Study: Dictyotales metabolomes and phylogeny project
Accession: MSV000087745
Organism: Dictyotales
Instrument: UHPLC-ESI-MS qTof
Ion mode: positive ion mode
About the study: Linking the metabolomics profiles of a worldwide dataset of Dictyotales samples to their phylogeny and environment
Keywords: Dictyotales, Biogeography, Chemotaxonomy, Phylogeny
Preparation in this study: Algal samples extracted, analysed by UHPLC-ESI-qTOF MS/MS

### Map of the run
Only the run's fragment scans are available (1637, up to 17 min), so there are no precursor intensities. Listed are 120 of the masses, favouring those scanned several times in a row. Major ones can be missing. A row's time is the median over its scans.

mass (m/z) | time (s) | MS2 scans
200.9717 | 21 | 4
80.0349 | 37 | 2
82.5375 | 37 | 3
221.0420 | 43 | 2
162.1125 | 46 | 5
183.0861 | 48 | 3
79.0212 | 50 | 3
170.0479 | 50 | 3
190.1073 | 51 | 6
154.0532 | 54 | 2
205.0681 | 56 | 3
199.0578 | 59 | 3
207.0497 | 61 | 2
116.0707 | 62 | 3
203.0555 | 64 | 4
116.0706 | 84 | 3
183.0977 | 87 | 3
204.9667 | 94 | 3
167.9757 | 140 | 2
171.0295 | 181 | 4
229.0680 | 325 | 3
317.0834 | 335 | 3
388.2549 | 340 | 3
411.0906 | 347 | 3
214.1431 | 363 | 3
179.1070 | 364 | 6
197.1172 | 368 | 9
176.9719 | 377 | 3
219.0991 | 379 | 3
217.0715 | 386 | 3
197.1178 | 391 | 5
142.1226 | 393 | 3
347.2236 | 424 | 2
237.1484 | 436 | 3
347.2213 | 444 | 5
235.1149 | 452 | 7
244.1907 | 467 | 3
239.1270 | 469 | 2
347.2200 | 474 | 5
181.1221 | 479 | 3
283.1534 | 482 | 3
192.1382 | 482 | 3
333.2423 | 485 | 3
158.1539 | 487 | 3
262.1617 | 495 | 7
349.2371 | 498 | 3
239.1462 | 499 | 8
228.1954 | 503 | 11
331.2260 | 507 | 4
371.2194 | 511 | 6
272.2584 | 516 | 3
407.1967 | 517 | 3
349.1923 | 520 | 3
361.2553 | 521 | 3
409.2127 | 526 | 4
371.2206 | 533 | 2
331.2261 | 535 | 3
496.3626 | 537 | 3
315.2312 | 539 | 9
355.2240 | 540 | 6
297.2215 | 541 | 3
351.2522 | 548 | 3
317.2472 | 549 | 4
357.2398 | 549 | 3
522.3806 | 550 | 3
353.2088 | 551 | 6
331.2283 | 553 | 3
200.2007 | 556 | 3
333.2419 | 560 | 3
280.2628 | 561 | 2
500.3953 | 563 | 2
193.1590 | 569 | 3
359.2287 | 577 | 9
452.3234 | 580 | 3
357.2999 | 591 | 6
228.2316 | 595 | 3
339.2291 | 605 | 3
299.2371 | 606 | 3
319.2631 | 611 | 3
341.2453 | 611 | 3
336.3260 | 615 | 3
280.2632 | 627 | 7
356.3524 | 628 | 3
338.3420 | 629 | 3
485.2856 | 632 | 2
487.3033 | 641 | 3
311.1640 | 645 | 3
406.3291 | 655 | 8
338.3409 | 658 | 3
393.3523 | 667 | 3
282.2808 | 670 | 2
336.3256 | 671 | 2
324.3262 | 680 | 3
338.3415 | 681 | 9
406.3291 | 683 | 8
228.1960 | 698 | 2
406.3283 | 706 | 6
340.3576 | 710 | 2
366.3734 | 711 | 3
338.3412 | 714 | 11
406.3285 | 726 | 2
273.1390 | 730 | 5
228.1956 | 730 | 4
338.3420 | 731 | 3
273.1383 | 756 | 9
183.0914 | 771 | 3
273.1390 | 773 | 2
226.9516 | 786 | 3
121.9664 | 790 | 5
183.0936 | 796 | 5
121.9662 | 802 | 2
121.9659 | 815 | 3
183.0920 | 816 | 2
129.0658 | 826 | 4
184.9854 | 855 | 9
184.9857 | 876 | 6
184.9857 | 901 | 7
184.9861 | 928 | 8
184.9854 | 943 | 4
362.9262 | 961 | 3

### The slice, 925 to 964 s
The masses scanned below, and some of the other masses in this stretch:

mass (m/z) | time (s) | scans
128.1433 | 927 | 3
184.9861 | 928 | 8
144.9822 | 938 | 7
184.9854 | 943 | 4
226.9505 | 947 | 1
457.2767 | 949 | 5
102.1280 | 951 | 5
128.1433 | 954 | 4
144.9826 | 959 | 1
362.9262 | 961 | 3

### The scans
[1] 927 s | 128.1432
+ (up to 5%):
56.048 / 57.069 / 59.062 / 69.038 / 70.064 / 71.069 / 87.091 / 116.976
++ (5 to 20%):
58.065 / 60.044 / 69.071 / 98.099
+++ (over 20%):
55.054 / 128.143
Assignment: Ion formula C8H18N+; adduct and structure open. A better scan would help confirm this.

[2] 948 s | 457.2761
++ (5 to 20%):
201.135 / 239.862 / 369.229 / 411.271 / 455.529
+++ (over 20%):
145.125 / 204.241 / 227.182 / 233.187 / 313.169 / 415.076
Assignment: Best ion formula, uncertain: C22H42NaO8+.

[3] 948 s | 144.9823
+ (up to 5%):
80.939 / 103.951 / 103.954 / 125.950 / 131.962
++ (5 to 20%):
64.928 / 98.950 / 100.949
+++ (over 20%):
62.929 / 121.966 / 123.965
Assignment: Reads as inorganic or metal-containing ion.

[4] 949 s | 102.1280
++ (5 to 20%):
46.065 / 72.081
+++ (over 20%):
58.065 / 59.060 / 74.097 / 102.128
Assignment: [M+H]+ of C6H15N, probably Triethylamine, CCN(CC)CC.
Chance of each structure for C6H15N [M+H]+: Triethylamine, CCN(CC)CC: 0.82; none of these: 0.18
Annotated peaks: 46.065: C2H8N+ loss of C4H8; 58.065: C3H8N+ loss of C3H8; 72.081: C4H10N+ loss of C2H6; 74.097: C4H12N+ loss of C2H4; 102.128: precursor

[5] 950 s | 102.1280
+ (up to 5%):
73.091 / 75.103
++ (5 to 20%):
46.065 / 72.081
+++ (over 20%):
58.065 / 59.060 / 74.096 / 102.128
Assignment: [M+H]+ of C6H15N, probably Triethylamine, CCN(CC)CC.
Chance of each structure for C6H15N [M+H]+: Triethylamine, CCN(CC)CC: 0.82; none of these: 0.18
Annotated peaks: 46.065: C2H8N+ loss of C4H8; 58.065: C3H8N+ loss of C3H8; 72.081: C4H10N+ loss of C2H6; 74.096: C4H12N+ loss of C2H4; 102.128: precursor

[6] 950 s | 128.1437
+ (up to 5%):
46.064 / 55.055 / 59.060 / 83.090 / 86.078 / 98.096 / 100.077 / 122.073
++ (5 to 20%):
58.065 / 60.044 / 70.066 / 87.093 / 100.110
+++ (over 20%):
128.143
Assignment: Ion formula C8H18N+; adduct and structure open. A better scan would help confirm this.

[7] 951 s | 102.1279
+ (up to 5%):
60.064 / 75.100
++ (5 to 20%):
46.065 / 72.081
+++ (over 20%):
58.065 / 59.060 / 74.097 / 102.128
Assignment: [M+H]+ of C6H15N, probably Triethylamine, CCN(CC)CC.
Chance of each structure for C6H15N [M+H]+: Triethylamine, CCN(CC)CC: 0.82; none of these: 0.18
Annotated peaks: 46.065: C2H8N+ loss of C4H8; 58.065: C3H8N+ loss of C3H8; 72.081: C4H10N+ loss of C2H6; 74.097: C4H12N+ loss of C2H4; 102.128: precursor

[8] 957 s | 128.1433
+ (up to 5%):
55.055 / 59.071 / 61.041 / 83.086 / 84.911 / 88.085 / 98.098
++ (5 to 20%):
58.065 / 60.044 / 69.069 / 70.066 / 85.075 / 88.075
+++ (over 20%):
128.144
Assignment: Ion formula C8H18N+; adduct and structure open. A better scan would help confirm this.

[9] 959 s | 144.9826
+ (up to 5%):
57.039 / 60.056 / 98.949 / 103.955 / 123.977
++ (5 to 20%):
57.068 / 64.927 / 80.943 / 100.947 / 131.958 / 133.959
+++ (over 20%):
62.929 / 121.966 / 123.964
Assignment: Reads as inorganic or metal-containing ion.

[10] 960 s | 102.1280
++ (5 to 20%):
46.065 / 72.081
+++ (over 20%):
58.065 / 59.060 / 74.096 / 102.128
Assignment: [M+H]+ of C6H15N, probably Triethylamine, CCN(CC)CC.
Chance of each structure for C6H15N [M+H]+: Triethylamine, CCN(CC)CC: 0.82; none of these: 0.18
Annotated peaks: 46.065: C2H8N+ loss of C4H8; 58.065: C3H8N+ loss of C3H8; 72.081: C4H10N+ loss of C2H6; 74.096: C4H12N+ loss of C2H4; 102.128: precursor

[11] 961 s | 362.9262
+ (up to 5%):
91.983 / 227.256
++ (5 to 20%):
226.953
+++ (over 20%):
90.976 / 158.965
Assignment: Reads as salt cluster ion.

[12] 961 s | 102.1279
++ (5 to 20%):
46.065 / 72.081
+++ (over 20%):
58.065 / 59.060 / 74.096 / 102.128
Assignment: [M+H]+ of C6H15N, probably Triethylamine, CCN(CC)CC.
Chance of each structure for C6H15N [M+H]+: Triethylamine, CCN(CC)CC: 0.82; none of these: 0.18
Annotated peaks: 46.065: C2H8N+ loss of C4H8; 58.065: C3H8N+ loss of C3H8; 72.081: C4H10N+ loss of C2H6; 74.096: C4H12N+ loss of C2H4; 102.128: precursor

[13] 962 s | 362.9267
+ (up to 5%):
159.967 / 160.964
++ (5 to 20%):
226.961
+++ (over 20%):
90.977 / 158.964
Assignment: Reads as salt cluster ion.

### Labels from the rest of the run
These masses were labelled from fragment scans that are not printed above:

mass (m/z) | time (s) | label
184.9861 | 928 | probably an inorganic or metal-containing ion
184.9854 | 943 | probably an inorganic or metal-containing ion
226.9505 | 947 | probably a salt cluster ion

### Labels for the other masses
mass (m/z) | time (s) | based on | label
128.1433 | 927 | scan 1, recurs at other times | probably C8H18N+ (perhaps background, or a peak's tail)
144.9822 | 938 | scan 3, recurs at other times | probably an inorganic or metal-containing ion (perhaps background, or a peak's tail)
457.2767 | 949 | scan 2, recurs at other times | tentatively C22H42NaO8+ (perhaps background, or a peak's tail)
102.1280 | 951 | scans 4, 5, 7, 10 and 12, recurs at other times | likely Triethylamine, C6H15N [M+H]+, usually a lab contaminant (perhaps background, or a peak's tail)
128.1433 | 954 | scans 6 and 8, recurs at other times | probably C8H18N+ (perhaps background, or a peak's tail)
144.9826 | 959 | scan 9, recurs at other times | probably an inorganic or metal-containing ion (perhaps background, or a peak's tail)
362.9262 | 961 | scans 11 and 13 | probably a salt cluster ion